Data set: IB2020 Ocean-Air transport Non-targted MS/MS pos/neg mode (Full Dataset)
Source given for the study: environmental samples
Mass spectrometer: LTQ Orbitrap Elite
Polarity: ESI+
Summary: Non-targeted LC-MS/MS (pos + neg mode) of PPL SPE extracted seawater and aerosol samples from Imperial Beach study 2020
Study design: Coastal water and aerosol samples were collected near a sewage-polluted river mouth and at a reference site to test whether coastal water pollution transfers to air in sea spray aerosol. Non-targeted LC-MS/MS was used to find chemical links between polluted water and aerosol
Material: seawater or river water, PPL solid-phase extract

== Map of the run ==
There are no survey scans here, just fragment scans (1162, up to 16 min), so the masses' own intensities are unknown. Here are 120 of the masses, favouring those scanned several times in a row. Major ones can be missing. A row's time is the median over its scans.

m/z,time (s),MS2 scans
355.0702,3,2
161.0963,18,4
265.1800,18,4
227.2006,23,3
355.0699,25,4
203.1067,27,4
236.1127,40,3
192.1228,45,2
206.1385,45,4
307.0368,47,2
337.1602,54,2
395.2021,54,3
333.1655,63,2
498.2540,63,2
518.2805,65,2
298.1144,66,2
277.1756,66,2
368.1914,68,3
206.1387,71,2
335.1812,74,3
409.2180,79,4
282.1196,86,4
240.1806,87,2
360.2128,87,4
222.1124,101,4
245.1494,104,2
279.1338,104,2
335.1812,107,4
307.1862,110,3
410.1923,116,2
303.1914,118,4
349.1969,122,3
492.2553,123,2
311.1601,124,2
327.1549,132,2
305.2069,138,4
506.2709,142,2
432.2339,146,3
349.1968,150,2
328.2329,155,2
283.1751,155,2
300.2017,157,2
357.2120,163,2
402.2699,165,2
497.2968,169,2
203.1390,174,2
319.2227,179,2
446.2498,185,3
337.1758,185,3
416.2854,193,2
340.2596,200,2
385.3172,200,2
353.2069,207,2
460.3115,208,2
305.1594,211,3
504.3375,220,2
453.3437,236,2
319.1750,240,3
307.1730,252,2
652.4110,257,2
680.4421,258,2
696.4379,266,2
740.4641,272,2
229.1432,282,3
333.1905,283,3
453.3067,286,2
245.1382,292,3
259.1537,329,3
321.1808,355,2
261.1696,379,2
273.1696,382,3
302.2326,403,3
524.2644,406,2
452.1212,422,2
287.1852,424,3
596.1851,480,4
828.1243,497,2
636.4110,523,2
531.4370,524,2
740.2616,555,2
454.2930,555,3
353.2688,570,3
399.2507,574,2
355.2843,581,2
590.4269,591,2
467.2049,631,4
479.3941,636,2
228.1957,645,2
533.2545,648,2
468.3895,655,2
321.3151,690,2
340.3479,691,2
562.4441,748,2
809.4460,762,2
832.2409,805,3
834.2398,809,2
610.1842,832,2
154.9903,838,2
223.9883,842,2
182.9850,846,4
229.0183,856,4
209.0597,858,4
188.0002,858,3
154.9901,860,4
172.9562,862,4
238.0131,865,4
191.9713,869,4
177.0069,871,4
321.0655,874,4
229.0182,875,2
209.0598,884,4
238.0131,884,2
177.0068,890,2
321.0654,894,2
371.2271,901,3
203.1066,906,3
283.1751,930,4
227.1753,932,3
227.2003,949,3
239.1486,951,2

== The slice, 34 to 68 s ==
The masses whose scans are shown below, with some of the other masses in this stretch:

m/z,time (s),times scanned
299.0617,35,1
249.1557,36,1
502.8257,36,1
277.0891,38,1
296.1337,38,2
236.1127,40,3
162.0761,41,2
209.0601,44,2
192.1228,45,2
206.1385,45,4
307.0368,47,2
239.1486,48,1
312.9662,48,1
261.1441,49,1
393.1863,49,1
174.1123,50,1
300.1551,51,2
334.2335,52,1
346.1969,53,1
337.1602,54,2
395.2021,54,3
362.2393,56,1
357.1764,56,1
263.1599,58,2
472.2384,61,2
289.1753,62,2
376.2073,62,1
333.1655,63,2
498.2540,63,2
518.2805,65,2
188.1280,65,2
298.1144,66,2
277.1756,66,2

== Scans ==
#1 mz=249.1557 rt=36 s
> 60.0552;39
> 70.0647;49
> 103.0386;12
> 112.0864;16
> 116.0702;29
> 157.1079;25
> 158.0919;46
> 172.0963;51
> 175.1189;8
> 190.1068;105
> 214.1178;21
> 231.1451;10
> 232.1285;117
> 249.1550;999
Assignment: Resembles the [M+H]+ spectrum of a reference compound (CCCOC(=O)C(N)CCCN=C(N)N, m/z 217.1659); the precursor differs by +O2. 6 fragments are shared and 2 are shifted. That gives C9H20N4O4 ([M+H]+). Probably two more oxygens; the site is not known. The scaffold is a hypothesis.
Fragment ions: 70.0647 C4H8N+ (loss of C5H13N3O4); 112.0864 C5H10N3+ (loss of C4H11NO4); 116.0702 C5H10NO2+ (loss of C4H11N3O2); 157.1079 C6H13N4O+ (loss of C3H8O3); 158.0919 C6H12N3O2+ (loss of C3H9NO2); 190.1068 C8H16NO4+ (loss of CH5N3); 232.1285 C9H18N3O4+ (loss of NH3); 249.1550 C9H21N4O4+ precursor

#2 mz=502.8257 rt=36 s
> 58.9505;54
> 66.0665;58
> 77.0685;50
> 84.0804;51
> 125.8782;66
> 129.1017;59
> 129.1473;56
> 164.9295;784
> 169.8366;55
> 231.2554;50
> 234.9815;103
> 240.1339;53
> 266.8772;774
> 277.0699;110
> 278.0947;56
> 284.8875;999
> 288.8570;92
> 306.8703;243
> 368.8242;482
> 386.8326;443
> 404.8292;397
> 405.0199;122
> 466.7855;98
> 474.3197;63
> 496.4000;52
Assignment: Reads as inorganic or metal-containing ion. (p = 0.80)

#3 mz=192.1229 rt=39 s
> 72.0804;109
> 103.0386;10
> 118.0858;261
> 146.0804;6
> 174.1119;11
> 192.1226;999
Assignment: Composition C8H18NO4+; not identified further. (p = 1.00). Likely class: Carboxylic acids and derivatives.
Fragment ions: 72.0804 C4H10N+ (loss of C4H8O4); 103.0386 C4H7O3+ (loss of C4H11NO); 118.0858 C5H12NO2+ (loss of C3H6O2); 174.1119 C8H16NO3+ (loss of H2O); 192.1226 C8H18NO4+ precursor

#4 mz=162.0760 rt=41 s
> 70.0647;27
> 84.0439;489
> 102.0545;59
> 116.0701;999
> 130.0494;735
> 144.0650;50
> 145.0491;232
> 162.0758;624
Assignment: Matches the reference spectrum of Glutamic acid gamma methyl ester. Formula C6H11NO4, ion [M+H]+, structure COC(=O)CCC(N)C(=O)O.
Fragment ions: 84.0439 C4H6NO+ (loss of C2H6O3); 102.0545 C4H8NO2+ from *CCC(N)C(=O)O; 116.0701 C5H10NO2+ (loss of CH2O2); 130.0494 C5H8NO3+ (loss of CH4O); 144.0650 C6H10NO3+ (loss of H2O); 145.0491 C6H9O4+ (loss of NH3); 162.0758 C6H12NO4+ precursor

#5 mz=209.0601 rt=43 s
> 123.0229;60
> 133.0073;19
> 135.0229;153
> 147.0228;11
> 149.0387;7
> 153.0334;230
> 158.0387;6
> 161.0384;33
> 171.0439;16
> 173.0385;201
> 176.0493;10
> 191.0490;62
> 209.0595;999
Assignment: The ion is best explained as C14H9O2+.
Fragment ions: 171.0439 C11H7O2+ (loss of C3H2); 209.0595 C14H9O2+ precursor

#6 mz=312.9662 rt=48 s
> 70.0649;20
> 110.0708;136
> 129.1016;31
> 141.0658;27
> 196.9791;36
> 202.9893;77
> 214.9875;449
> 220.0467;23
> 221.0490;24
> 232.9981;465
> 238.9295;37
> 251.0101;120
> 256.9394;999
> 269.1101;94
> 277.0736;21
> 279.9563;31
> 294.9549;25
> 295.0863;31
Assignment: Losses from the precursor: HPO3 to 232.9981, H3PO4 to 214.9875. By mass alone: 110.0708 C5H8N3+. Formula: undetermined. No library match.

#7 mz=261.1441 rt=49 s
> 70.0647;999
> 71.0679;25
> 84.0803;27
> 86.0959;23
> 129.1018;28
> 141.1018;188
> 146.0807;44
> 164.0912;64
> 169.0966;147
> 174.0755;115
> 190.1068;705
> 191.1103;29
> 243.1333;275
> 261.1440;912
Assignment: Likely formula C11H20N2O5 ([M+H]+, ion C11H21N2O5+). (p = 0.99). Likely class: Carboxylic acids and derivatives.
Structure candidates for C11H20N2O5 [M+H]+, most likely first: CC(NC(=O)C1CCCN1)C(=O)OCC(O)CO (in silico): 0.09; CC(N)C(=O)N1CCCC1C(=O)OCC(O)CO (in silico): 0.03; something else: 0.88
Fragment ions: 70.0647 C4H8N+ (loss of C7H13NO5); 141.1018 C7H13N2O+ (loss of C4H8O4); 146.0807 C6H12NO3+ (loss of C5H9NO2); 164.0912 C6H14NO4+ (loss of C5H7NO); 169.0966 C8H13N2O2+ (loss of C3H8O3); 174.0755 C7H12NO4+ (loss of C4H9NO); 190.1068 C8H16NO4+ (loss of C3H5NO); 243.1333 C11H19N2O4+ (loss of H2O); 261.1440 C11H21N2O5+ precursor

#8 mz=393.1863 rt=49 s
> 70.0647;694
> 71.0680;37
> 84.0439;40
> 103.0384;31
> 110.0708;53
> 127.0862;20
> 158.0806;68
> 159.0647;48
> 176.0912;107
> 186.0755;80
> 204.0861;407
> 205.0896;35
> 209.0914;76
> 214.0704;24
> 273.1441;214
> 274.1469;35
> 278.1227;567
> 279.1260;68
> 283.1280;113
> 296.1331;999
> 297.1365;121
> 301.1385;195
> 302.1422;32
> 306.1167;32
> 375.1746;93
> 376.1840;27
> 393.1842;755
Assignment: Tentative formulas, best first: C16H29N2O9+ 0.74. If right, neutral C16H28N2O9, [M+H]+. If C16H29N2O9+: fragments: 375.1746 C16H27N2O8+, 301.1385 C13H21N2O6+, 296.1331 C11H22NO8+, 283.1280 C13H19N2O5+, 278.1227 C11H20NO7+, 273.1441 C12H21N2O5+, 209.0914 C10H13N2O3+, 204.0861 C8H14NO5+, 186.0755 C8H12NO4+, 176.0912 C7H14NO4+, 159.0647 C7H11O4+, 158.0806 C7H12NO3+, 70.0647 C4H8N+. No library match.

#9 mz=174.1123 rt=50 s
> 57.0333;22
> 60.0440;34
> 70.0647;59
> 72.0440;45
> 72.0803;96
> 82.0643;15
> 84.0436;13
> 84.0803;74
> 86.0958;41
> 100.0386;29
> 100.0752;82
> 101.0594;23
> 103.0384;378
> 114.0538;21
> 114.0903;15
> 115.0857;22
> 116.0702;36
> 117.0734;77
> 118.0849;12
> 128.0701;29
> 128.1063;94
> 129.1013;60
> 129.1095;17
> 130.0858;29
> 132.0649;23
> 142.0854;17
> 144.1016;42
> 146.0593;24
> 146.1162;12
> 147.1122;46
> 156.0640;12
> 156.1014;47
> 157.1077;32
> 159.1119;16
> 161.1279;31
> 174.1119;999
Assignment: Likely formula C8H15NO3 ([M+H]+, ion C8H16NO3+). (p = 0.84).
Fragment ions: 57.0333 C3H5O+ (loss of C5H11NO2); 60.0440 C2H6NO+ (loss of C6H10O2); 70.0647 C4H8N+ (loss of C4H8O3); 72.0440 C3H6NO+ (loss of C5H10O2); 72.0803 C4H10N+ (loss of C4H6O3); 82.0643 C5H8N+ (loss of C3H8O3); 84.0803 C5H10N+ (loss of C3H6O3); 86.0958 C5H12N+ (loss of C3H4O3); 100.0386 C4H6NO2+ (loss of C4H10O); 100.0752 C5H10NO+ (loss of C3H6O2); 101.0594 C5H9O2+ (loss of C3H7NO); 103.0384 C4H7O3+ (loss of C4H9N); 114.0538 C5H8NO2+ (loss of C3H8O); 116.0702 C5H10NO2+ (loss of C3H6O); 128.0701 C6H10NO2+ (loss of C2H6O); 128.1063 C7H14NO+ (loss of CH2O2); 130.0858 C6H12NO2+ (loss of C2H4O); 132.0649 C5H10NO3+ (loss of C3H6); 142.0854 C7H12NO2+ (loss of CH4O); 144.1016 C7H14NO2+ (loss of CH2O); 156.1014 C8H14NO2+ (loss of H2O); 174.1119 C8H16NO3+ precursor

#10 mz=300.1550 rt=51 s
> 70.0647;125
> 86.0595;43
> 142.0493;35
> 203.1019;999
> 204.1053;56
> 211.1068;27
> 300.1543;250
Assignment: Likely formula C13H21N3O5 ([M+H]+, ion C13H22N3O5+). (p = 1.00). Likely class: Carboxylic acids and derivatives.
Structure candidates for C13H21N3O5 [M+H]+, most likely first: CC(NC(=O)C1CC(O)CN1C(=O)C1CCCN1)C(=O)O (in silico): 0.21; something else: 0.79
Fragment ions: 70.0647 C4H8N+; 86.0595 C4H8NO+; 203.1019 C8H15N2O4+ (loss of C5H7NO); 300.1543 C13H22N3O5+ precursor

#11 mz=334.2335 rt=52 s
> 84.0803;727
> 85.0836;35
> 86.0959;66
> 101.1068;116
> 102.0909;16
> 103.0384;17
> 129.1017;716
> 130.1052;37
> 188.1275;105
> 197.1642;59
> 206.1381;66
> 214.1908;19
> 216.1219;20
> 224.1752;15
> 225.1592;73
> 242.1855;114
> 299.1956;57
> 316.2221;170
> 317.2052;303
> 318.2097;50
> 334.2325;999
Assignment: Likely formula C15H31N3O5 ([M+H]+, ion C15H32N3O5+). (p = 1.00). Likely class: Carboxylic acids and derivatives.
Fragment ions: 84.0803 C5H10N+; 86.0959 C5H12N+; 101.1068 C5H13N2+; 129.1017 C6H13N2O+; 188.1275 C9H18NO3+ (loss of C6H14N2O2); 197.1642 C11H21N2O+ (loss of C4H11NO4); 206.1381 C9H20NO4+ (loss of C6H12N2O); 225.1592 C12H21N2O2+; 242.1855 C12H24N3O2+ (loss of C3H8O3); 299.1956 C15H27N2O4+ (loss of H2O + NH3); 316.2221 C15H30N3O4+ (loss of H2O); 317.2052 C15H29N2O5+ (loss of NH3); 334.2325 C15H32N3O5+ precursor

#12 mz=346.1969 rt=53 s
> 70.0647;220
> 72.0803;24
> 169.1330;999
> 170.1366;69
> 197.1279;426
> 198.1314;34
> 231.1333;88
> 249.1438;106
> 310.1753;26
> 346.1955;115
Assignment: Likely formula C15H27N3O6 ([M+H]+, ion C15H28N3O6+). (p = 1.00). Likely class: Carboxylic acids and derivatives.
Structure candidates for C15H27N3O6 [M+H]+, most likely first: CC(C)C(NC(=O)C1CCCN1)C(=O)NCC(=O)OCC(O)CO (in silico): 0.12; something else: 0.88
Fragment ions: 70.0647 C4H8N+; 169.1330 C9H17N2O+ (loss of C6H11NO5); 197.1279 C10H17N2O2+ (loss of C5H11NO4); 231.1333 C10H19N2O4+ (loss of C5H9NO2); 249.1438 C10H21N2O5+ (loss of C5H7NO); 346.1955 C15H28N3O6+ precursor

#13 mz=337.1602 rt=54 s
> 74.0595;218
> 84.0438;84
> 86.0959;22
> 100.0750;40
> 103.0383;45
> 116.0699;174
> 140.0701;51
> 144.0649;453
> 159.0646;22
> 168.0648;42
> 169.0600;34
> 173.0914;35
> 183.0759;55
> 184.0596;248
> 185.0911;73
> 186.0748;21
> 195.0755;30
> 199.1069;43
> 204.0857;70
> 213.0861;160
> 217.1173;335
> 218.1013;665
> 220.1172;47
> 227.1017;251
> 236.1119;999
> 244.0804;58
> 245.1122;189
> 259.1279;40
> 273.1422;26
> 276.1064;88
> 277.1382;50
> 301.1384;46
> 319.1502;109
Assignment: Likely formula C13H24N2O8 ([M+H]+, ion C13H25N2O8+). (p = 0.99). Likely class: Carboxylic acids and derivatives.
Structure candidates for C13H24N2O8 [M+H]+, most likely first: COC(=O)CCC(NC(=O)C(N)C(C)O)C(=O)OCC(O)CO (in silico): 0.16; something else: 0.84
Fragment ions: 74.0595 C3H8NO+; 84.0438 C4H6NO+; 100.0750 C5H10NO+; 103.0383 C4H7O3+; 116.0699 C5H10NO2+; 140.0701 C7H10NO2+ (loss of C6H15NO6); 144.0649 C6H10NO3+ (loss of C7H15NO5); 168.0648 C8H10NO3+; 183.0759 C8H11N2O3+; 184.0596 C8H10NO4+; 185.0911 C8H13N2O3+ (loss of C5H12O5); 199.1069 C9H15N2O3+ (loss of C4H10O5); 204.0857 C8H14NO5+ (loss of C5H11NO3); 217.1173 C9H17N2O4+ (loss of C4H8O4); 218.1013 C9H16NO5+ (loss of C4H9NO3); 220.1172 C9H18NO5+ (loss of C4H7NO3); 227.1017 C10H15N2O4+; 236.1119 C9H18NO6+ (loss of C4H7NO2); 244.0804 C10H14NO6+; 245.1122 C10H17N2O5+ (loss of C3H8O3); 259.1279 C11H19N2O5+ (loss of C2H6O3); 276.1064 C11H18NO7+ (loss of C2H7NO); 277.1382 C11H21N2O6+ (loss of C2H4O2); 301.1384 C13H21N2O6+ (loss of 2 H2O)

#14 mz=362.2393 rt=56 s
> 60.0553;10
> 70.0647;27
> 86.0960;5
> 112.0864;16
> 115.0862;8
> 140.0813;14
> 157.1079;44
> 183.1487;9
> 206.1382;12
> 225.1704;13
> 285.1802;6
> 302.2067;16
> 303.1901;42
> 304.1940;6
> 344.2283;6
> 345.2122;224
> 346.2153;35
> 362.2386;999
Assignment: Likely formula C15H31N5O5 ([M+H]+, ion C15H32N5O5+). (p = 0.96). Likely class: Carboxylic acids and derivatives.
Fragment ions: 70.0647 C4H8N+; 112.0864 C5H10N3+; 140.0813 C6H10N3O+; 157.1079 C6H13N4O+; 183.1487 C10H19N2O+ (loss of C5H13N3O4); 206.1382 C9H20NO4+ (loss of C6H12N4O); 225.1704 C11H21N4O+ (loss of C4H11NO4); 302.2067 C14H28N3O4+ (loss of CH4N2O); 303.1901 C14H27N2O5+ (loss of CH5N3); 345.2122 C15H29N4O5+ (loss of NH3); 362.2386 C15H32N5O5+ precursor

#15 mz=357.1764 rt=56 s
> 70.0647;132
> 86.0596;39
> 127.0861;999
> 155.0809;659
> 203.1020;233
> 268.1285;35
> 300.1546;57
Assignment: Likely formula C15H24N4O6 ([M+H]+, ion C15H25N4O6+). (p = 1.00).
Fragment ions: 70.0647 C4H8N+; 127.0861 C6H11N2O+; 155.0809 C7H11N2O2+; 203.1020 C8H15N2O4+ (loss of C7H10N2O2); 300.1546 C13H22N3O5+ (loss of C2H3NO)

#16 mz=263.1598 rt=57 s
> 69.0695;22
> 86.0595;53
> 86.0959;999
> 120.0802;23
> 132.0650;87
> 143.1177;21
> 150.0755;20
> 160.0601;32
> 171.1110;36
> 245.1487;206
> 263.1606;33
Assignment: Level 3: related to the [M+H]+ ion of Leu-Glu, CC(C)CC(N)C(=O)NC(CCC(=O)O)C(=O)O, with +H2 (+2.0157 Da). 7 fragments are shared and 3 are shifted. So [M+H]+ of C11H22N2O5. The link is tentative.
Fragment ions: 69.0695 C5H9+ (loss of C6H14N2O5); 86.0595 C4H8NO+ (loss of C7H15NO4); 86.0959 C5H12N+ (loss of C6H11NO5); 132.0650 C5H10NO3+ (loss of C6H13NO2); 143.1177 C7H15N2O+ (loss of C4H8O4); 150.0755 C5H12NO4+ (loss of C6H11NO); 245.1487 C11H21N2O4+ (loss of H2O); 263.1606 C11H23N2O5+ precursor

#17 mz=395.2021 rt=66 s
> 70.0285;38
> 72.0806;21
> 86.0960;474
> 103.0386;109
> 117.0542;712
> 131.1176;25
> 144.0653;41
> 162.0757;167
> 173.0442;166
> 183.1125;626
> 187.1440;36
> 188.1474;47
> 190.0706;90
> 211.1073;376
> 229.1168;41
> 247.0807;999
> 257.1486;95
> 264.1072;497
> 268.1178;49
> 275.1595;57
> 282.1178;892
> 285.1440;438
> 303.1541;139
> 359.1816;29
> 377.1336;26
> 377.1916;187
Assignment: Likely formula C16H30N2O9 ([M+H]+, ion C16H31N2O9+). (p = 0.99). Likely class: Carboxylic acids and derivatives.
Structure candidates for C16H30N2O9 [M+H]+, most likely first: CC(C)CC(N)C(=O)NC(CC(=O)OCC(O)CO)C(=O)OCC(O)CO (in silico): 0.13; CCC(C)C(N)C(=O)NC(CC(=O)OCC(O)CO)C(=O)OCC(O)CO (in silico): 0.03; something else: 0.84
Fragment ions: 86.0960 C5H12N+; 103.0386 C4H7O3+; 117.0542 C5H9O3+; 144.0653 C6H10NO3+; 162.0757 C6H12NO4+; 173.0442 C7H9O5+; 183.1125 C9H15N2O2+; 190.0706 C7H12NO5+; 211.1073 C10H15N2O3+; 229.1168 C10H17N2O4+ (loss of C6H14O5); 247.0807 C10H15O7+ (loss of C6H16N2O2); 257.1486 C12H21N2O4+ (loss of C4H10O5); 264.1072 C10H18NO7+ (loss of C6H13NO2); 268.1178 C13H18NO5+; 275.1595 C12H23N2O5+ (loss of C4H8O4); 282.1178 C10H20NO8+ (loss of C6H11NO); 285.1440 C13H21N2O5+; 303.1541 C13H23N2O6+ (loss of C3H8O3); 377.1916 C16H29N2O8+ (loss of H2O)

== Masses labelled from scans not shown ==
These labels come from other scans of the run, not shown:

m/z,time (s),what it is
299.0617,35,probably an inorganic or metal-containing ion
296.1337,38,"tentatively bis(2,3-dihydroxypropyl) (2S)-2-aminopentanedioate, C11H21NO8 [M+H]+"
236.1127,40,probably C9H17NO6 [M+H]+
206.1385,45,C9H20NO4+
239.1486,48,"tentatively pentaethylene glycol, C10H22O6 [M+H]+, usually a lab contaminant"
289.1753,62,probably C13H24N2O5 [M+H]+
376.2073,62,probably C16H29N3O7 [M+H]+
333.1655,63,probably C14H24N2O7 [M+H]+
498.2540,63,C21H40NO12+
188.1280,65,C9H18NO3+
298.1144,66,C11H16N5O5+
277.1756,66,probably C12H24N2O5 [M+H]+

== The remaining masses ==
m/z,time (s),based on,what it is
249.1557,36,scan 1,probably C9H20N4O4 [M+H]+
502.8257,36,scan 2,probably an inorganic or metal-containing ion
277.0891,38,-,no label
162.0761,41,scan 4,"putatively Glutamic acid gamma methyl ester, C6H11NO4 [M+H]+"
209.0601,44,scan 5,C14H9O2+
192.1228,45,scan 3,C8H18NO4+
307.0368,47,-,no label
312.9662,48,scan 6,no label
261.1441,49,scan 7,probably C11H20N2O5 [M+H]+
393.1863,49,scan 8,no label
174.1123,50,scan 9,probably C8H15NO3 [M+H]+
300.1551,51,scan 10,probably C13H21N3O5 [M+H]+
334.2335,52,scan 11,probably C15H31N3O5 [M+H]+
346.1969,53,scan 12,probably C15H27N3O6 [M+H]+
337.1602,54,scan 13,probably C13H24N2O8 [M+H]+
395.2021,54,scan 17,probably C16H30N2O9 [M+H]+
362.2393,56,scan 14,probably C15H31N5O5 [M+H]+
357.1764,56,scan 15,probably C15H24N4O6 [M+H]+
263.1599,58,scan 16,probably C11H22N2O5 [M+H]+
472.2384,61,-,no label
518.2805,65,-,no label